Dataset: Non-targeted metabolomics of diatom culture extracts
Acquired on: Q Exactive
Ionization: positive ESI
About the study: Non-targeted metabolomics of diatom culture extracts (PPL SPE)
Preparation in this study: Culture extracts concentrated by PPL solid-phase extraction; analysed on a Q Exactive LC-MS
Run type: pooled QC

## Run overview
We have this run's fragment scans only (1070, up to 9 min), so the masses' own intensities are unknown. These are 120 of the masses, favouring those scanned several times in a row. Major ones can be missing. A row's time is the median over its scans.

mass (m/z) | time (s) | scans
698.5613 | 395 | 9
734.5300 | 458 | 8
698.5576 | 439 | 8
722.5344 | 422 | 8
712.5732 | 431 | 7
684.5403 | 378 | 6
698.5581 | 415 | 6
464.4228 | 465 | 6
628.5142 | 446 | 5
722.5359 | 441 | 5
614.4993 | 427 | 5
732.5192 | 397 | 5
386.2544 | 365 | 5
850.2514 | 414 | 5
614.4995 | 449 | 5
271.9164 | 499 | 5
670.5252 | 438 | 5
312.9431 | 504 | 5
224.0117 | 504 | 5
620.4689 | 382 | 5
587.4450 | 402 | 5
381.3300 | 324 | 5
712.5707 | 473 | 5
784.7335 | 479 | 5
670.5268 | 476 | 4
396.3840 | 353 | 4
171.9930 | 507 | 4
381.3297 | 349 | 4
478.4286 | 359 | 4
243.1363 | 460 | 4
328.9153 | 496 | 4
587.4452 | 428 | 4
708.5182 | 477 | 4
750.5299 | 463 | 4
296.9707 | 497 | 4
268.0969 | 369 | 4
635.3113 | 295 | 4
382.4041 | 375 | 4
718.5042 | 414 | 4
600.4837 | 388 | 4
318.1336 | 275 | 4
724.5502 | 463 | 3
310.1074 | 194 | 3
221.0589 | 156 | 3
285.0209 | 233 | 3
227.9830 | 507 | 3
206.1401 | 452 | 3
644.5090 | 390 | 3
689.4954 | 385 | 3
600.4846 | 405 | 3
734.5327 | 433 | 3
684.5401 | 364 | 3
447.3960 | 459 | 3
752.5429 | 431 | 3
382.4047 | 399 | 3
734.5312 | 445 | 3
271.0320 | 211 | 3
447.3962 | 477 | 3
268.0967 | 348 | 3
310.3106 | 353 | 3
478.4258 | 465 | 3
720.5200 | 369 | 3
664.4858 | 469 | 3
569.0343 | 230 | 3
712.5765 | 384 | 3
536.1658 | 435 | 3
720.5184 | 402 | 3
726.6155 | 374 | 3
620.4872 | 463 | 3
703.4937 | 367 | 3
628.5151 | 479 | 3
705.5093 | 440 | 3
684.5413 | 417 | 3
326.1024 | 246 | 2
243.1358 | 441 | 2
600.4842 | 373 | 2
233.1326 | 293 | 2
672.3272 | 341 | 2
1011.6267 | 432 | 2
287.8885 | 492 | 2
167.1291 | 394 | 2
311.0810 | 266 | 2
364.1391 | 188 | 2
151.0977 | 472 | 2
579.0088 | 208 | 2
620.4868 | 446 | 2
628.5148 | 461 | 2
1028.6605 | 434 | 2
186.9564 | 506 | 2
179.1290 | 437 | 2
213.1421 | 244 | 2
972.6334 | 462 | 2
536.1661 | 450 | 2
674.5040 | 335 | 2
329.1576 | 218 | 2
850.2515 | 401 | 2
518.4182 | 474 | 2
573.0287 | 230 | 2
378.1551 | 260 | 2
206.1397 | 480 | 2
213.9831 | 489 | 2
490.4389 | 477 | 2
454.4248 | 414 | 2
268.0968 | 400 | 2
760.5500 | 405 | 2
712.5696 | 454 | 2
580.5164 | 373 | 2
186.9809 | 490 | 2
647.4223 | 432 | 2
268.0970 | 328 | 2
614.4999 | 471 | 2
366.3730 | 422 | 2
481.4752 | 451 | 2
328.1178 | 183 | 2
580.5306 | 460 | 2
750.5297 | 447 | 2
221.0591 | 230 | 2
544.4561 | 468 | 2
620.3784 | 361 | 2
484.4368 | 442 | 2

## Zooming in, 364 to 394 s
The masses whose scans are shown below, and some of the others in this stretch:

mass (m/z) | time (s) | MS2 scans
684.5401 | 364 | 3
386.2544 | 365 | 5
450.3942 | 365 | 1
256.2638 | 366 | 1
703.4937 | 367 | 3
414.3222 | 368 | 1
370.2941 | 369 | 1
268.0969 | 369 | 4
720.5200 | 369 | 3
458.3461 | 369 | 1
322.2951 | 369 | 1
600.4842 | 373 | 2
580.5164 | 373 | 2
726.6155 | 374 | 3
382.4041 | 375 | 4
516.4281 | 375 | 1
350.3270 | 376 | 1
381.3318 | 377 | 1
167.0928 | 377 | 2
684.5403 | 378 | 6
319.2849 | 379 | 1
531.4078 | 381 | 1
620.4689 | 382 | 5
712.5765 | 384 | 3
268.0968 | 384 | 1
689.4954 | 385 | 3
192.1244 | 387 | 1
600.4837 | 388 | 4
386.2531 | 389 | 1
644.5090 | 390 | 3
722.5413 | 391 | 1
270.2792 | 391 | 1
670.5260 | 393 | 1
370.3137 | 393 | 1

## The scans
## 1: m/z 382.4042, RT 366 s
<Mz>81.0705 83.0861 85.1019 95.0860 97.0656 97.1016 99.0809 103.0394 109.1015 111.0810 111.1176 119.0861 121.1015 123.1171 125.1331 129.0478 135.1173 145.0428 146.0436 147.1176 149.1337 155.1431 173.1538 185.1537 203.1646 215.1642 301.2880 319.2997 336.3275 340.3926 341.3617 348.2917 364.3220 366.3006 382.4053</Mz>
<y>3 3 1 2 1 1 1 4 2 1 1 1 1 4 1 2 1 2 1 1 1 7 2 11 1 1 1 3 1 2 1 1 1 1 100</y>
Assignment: Ion formula probably C25H52NO+.

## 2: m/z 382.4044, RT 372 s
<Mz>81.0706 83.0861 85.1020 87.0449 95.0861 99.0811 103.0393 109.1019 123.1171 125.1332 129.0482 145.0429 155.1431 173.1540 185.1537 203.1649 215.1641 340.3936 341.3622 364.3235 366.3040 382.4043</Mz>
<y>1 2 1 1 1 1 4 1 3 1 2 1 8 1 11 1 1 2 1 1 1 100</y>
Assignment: Ion formula probably C25H52NO+.

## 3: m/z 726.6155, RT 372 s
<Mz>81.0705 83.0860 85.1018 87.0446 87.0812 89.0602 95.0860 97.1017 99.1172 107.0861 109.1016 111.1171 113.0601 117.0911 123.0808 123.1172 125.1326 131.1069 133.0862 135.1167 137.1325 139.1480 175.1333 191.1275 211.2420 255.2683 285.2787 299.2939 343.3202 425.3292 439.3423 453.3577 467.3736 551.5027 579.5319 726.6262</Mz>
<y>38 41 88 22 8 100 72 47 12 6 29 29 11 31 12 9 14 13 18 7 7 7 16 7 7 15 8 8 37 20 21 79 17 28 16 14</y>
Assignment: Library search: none. No formula scored well. By mass alone: 139.1480 C10H19+, 137.1325 C10H17+, 135.1167 C10H15+, 125.1326 C9H17+, 123.1172 C9H15+, 123.0808 C8H11O+, 113.0601 C6H9O2+, 111.1171 C8H15+, 109.1016 C8H13+, 107.0861 C8H11+, 99.1172 C7H15+, 97.1017 C7H13+, 95.0860 C7H11+, 89.0602 C4H9O2+, 87.0812 C5H11O+, 87.0446 C4H7O2+, 85.1018 C6H13+, 83.0860 C6H11+, 81.0705 C6H9+. Often a marker: 89.0602 (polyethylene glycol unit); isomers are possible.

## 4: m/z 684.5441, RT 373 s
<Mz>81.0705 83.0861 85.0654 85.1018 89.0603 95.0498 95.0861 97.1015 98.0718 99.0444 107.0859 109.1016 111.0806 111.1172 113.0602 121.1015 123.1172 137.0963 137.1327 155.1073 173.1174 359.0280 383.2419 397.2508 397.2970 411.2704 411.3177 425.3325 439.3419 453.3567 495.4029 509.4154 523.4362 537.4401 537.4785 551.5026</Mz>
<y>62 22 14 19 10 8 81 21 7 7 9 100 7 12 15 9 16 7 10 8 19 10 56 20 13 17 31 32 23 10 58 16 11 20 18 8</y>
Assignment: Ion formula probably C39H74NO8+.
Peak assignments:
  81.0705: C6H9+
  83.0861: C6H11+
  85.0654: C5H9O+
  85.1018: C6H13+
  95.0498: C6H7O+
  95.0861: C7H11+
  97.1015: C7H13+
  99.0444: C5H7O2+
  107.0859: C8H11+
  109.1016: C8H13+
  111.0806: C7H11O+
  111.1172: C8H15+
  113.0602: C6H9O2+
  121.1015: C9H13+
  123.1172: C9H15+
  137.0963: C9H13O+
  137.1327: C10H17+
  155.1073: C9H15O2+
  173.1174: C9H17O3+
  397.2970: C23H41O5+
  439.3419: C26H47O5+
  453.3567: C27H49O5+
  523.4362: C32H59O5+
  551.5026: C35H67O4+

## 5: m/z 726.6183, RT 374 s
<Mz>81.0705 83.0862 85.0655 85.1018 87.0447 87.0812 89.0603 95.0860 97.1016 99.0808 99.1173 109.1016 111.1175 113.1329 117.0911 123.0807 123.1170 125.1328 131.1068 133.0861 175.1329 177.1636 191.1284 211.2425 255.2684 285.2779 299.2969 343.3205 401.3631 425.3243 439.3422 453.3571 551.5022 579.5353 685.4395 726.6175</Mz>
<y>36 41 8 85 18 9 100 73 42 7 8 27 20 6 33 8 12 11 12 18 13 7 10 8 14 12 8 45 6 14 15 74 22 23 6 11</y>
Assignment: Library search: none. No formula scored well. By mass alone: 125.1328 C9H17+, 123.1170 C9H15+, 113.1329 C8H17+, 111.1175 C8H15+, 109.1016 C8H13+, 99.1173 C7H15+, 99.0808 C6H11O+, 97.1016 C7H13+, 95.0860 C7H11+, 89.0603 C4H9O2+, 87.0812 C5H11O+, 87.0447 C4H7O2+, 85.1018 C6H13+, 85.0655 C5H9O+, 83.0862 C6H11+, 81.0705 C6H9+. Often a marker: 89.0603 (polyethylene glycol unit); isomers are possible.

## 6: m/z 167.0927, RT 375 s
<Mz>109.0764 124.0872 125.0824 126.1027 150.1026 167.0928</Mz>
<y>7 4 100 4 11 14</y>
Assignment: Likely formula C7H10N4O ([M+H]+, ion C7H11N4O+). (p = 0.91). Class: Organonitrogen compounds.
Peak assignments:
  109.0764: C6H9N2+
  125.0824: C5H9N4+
  167.0928: C7H11N4O+ (precursor)
Possible structures for C7H10N4O [M+H]+ (probability):
  CC(=O)Nc1nc(C)nc(C)n1 (in silico): 9%
  CC(=O)Nc1nnc(C)c(C)n1 (in silico): 5%
  N-(4-amino-2-methylpyrimidin-5-yl)acetamide, CC(=O)Nc1cnc(C)nc1N: 4%
  something else: 82%

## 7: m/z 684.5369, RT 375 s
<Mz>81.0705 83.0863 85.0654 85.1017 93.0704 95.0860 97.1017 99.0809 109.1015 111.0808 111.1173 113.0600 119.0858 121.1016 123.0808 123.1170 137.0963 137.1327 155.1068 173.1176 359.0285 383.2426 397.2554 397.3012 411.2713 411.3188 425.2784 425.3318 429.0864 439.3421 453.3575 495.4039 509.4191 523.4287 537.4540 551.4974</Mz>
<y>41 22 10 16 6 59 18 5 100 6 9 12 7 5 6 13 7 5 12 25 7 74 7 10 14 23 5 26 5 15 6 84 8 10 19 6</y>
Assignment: Ion formula probably C39H74NO8+.
Peak assignments:
  81.0705: C6H9+
  83.0863: C6H11+
  85.0654: C5H9O+
  85.1017: C6H13+
  93.0704: C7H9+
  95.0860: C7H11+
  97.1017: C7H13+
  99.0809: C6H11O+
  109.1015: C8H13+
  111.0808: C7H11O+
  111.1173: C8H15+
  113.0600: C6H9O2+
  119.0858: C9H11+
  121.1016: C9H13+
  123.0808: C8H11O+
  123.1170: C9H15+
  137.0963: C9H13O+
  137.1327: C10H17+
  155.1068: C9H15O2+
  173.1176: C9H17O3+
  383.2426: C21H35O6+
  439.3421: C26H47O5+
  453.3575: C27H49O5+
  495.4039: C30H55O5+
  509.4191: C31H57O5+
  537.4540: C33H61O5+

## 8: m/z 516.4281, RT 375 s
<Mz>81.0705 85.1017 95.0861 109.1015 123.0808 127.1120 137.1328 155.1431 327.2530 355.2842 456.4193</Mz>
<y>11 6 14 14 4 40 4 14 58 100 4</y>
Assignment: Likely formula C29H54O6 ([M+NH4]+, ion C29H58NO6+). (p = 0.94). Class: Glycerolipids.
Peak assignments:
  81.0705: C6H9+
  85.1017: C6H13+
  95.0861: C7H11+
  109.1015: C8H13+
  127.1120: C8H15O+
  155.1431: C10H19O+
  327.2530: C19H35O4+
  355.2842: C21H39O4+

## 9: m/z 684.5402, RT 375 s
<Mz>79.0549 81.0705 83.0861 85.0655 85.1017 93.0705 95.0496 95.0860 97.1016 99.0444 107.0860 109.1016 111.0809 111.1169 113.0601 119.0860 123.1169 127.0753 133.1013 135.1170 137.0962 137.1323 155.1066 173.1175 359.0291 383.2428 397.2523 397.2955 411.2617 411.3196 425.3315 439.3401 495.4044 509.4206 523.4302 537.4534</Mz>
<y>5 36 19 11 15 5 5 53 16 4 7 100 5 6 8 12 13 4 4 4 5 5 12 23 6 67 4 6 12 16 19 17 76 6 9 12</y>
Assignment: Ion formula probably C39H74NO8+.
Peak assignments:
  79.0549: C6H7+
  81.0705: C6H9+
  83.0861: C6H11+
  85.0655: C5H9O+
  85.1017: C6H13+
  93.0705: C7H9+
  95.0496: C6H7O+
  95.0860: C7H11+
  97.1016: C7H13+
  99.0444: C5H7O2+
  107.0860: C8H11+
  109.1016: C8H13+
  111.0809: C7H11O+
  111.1169: C8H15+
  113.0601: C6H9O2+
  119.0860: C9H11+
  123.1169: C9H15+
  127.0753: C7H11O2+
  133.1013: C10H13+
  135.1170: C10H15+
  137.0962: C9H13O+
  137.1323: C10H17+
  155.1066: C9H15O2+
  173.1175: C9H17O3+
  383.2428: C21H35O6+
  397.2955: C23H41O5+
  411.2617: C22H37NO6+•
  495.4044: C30H55O5+
  509.4206: C31H57O5+
  537.4534: C33H61O5+

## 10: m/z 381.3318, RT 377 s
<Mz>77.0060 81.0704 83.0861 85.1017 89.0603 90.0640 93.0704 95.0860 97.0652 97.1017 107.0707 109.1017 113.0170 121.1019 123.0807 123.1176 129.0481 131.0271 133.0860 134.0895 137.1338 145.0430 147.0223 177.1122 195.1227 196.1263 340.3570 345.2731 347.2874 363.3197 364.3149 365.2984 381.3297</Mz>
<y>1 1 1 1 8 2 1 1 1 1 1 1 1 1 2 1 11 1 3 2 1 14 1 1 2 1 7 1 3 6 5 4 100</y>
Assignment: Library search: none. No formula scored well. By mass alone: 123.1176 C9H15+, 123.0807 C8H11O+, 121.1019 C9H13+, 109.1017 C8H13+, 97.1017 C7H13+, 95.0860 C7H11+, 89.0603 C4H9O2+, 85.1017 C6H13+. Often a marker: 89.0603 (polyethylene glycol unit); isomers are possible.

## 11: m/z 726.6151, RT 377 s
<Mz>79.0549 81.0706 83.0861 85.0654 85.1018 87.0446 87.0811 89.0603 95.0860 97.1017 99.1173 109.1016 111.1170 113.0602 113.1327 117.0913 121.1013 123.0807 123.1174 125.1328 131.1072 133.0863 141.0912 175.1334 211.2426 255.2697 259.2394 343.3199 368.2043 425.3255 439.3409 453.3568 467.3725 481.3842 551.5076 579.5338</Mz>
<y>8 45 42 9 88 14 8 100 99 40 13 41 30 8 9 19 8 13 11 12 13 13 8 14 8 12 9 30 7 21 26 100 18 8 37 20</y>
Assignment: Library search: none. No formula scored well. By mass alone: 133.0863 C6H13O3+, 131.1072 C7H15O2+, 125.1328 C9H17+, 123.1174 C9H15+, 121.1013 C9H13+, 117.0913 C6H13O2+, 113.1327 C8H17+, 113.0602 C6H9O2+, 111.1170 C8H15+, 109.1016 C8H13+, 99.1173 C7H15+, 97.1017 C7H13+, 95.0860 C7H11+, 89.0603 C4H9O2+, 87.0811 C5H11O+, 87.0446 C4H7O2+, 85.1018 C6H13+, 85.0654 C5H9O+, 83.0861 C6H11+, 81.0706 C6H9+, 79.0549 C6H7+. Often a marker: 89.0603 (polyethylene glycol unit); isomers are possible.

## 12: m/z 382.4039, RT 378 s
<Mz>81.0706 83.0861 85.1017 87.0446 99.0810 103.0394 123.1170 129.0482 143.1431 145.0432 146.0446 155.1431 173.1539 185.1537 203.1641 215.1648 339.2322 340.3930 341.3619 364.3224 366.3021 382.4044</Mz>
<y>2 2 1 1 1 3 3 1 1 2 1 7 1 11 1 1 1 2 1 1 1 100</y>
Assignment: Ion formula probably C25H52NO+.

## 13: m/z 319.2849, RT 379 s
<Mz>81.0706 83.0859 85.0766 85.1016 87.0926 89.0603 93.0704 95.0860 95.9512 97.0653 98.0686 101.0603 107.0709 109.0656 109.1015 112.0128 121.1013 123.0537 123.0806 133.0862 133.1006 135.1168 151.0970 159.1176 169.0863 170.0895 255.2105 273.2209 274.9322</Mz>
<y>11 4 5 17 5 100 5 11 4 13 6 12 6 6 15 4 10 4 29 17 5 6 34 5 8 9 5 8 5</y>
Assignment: [M+H]+ of C18H38O4; probably Triethylene Glycol Monododecyl Ether, CCCCCCCCCCCCOCCOCCOCCO or a near isomer. (p = 0.74). Class: Organooxygen compounds.
Peak assignments:
  81.0706: C6H9+
  83.0859: C6H11+
  85.1016: C6H13+
  93.0704: C7H9+
  95.0860: C7H11+
  97.0653: C6H9O+
  101.0603: C5H9O2+
  107.0709: C4H11O3+
  109.0656: C7H9O+
  109.1015: C8H13+
  121.1013: C9H13+
  123.0806: C8H11O+
  135.1168: C10H15+
  151.0970: C6H15O4+
Possible structures for C18H38O4 [M+H]+ (probability):
  Triethylene Glycol Monododecyl Ether, CCCCCCCCCCCCOCCOCCOCCO: 38%
  something else: 62%

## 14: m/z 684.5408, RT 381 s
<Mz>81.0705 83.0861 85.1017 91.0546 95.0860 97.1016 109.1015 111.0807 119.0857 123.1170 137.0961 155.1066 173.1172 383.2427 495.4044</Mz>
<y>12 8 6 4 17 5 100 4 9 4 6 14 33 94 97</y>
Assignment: Ion formula probably C39H74NO8+.
Peak assignments:
  81.0705: C6H9+
  83.0861: C6H11+
  85.1017: C6H13+
  95.0860: C7H11+
  97.1016: C7H13+
  109.1015: C8H13+
  119.0857: C9H11+
  137.0961: C9H13O+
  155.1066: C9H15O2+
  173.1172: C9H17O3+
  383.2427: C21H35O6+
  495.4044: C30H55O5+

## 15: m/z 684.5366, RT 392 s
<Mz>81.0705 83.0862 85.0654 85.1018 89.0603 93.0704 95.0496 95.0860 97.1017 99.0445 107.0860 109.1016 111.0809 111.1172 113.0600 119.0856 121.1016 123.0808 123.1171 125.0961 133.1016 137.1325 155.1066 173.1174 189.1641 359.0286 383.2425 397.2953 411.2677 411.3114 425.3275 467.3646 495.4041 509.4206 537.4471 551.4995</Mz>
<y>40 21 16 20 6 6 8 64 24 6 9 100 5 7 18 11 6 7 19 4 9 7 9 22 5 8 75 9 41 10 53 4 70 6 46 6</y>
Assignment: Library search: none. No formula scored well. By mass alone: 137.1325 C10H17+, 133.1016 C10H13+, 123.1171 C9H15+, 123.0808 C8H11O+, 121.1016 C9H13+, 119.0856 C9H11+, 113.0600 C6H9O2+, 111.1172 C8H15+, 109.1016 C8H13+, 107.0860 C8H11+, 99.0445 C5H7O2+, 97.1017 C7H13+, 95.0860 C7H11+, 95.0496 C6H7O+, 93.0704 C7H9+, 89.0603 C4H9O2+, 85.1018 C6H13+, 85.0654 C5H9O+, 83.0862 C6H11+, 81.0705 C6H9+.

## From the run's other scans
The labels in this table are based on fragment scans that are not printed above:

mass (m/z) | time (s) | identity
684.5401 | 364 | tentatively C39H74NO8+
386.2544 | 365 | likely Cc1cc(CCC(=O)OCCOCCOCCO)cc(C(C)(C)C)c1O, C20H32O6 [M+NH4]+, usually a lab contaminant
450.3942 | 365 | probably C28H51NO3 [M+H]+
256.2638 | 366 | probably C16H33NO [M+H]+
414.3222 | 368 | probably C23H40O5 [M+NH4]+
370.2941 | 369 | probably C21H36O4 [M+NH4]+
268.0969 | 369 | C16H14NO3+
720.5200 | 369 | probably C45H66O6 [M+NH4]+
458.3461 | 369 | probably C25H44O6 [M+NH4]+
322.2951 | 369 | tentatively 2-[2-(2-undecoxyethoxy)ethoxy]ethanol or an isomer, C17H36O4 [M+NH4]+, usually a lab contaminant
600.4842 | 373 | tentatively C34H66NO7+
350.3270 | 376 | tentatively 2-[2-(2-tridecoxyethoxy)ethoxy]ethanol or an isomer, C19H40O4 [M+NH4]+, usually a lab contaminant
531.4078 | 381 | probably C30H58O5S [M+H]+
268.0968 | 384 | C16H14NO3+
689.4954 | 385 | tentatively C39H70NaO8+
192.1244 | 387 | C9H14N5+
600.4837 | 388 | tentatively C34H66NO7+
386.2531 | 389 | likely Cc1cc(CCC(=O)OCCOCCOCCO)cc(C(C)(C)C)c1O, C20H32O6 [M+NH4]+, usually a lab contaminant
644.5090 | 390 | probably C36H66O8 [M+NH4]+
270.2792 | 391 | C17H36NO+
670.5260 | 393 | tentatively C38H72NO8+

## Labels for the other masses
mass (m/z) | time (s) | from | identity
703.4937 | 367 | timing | probably [M+H]+ of the molecule that gives 720.5200 (C45H66O6)
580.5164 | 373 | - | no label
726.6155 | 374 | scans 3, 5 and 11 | no label
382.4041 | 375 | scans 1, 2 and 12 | tentatively C25H52NO+
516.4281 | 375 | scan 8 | probably C29H54O6 [M+NH4]+
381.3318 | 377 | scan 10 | no label
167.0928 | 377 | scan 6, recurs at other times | probably C7H10N4O [M+H]+ (perhaps background, or a peak's tail)
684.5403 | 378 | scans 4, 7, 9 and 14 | tentatively C39H74NO8+
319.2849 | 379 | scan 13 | likely Triethylene Glycol Monododecyl Ether or an isomer, C18H38O4 [M+H]+, usually a lab contaminant
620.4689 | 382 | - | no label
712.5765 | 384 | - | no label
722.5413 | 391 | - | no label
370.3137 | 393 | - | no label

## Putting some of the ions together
- At 369 s, 2 masses probably come from one molecule, C45H66O6: 720.5200 [M+NH4]+ and 703.4937 [M+H]+.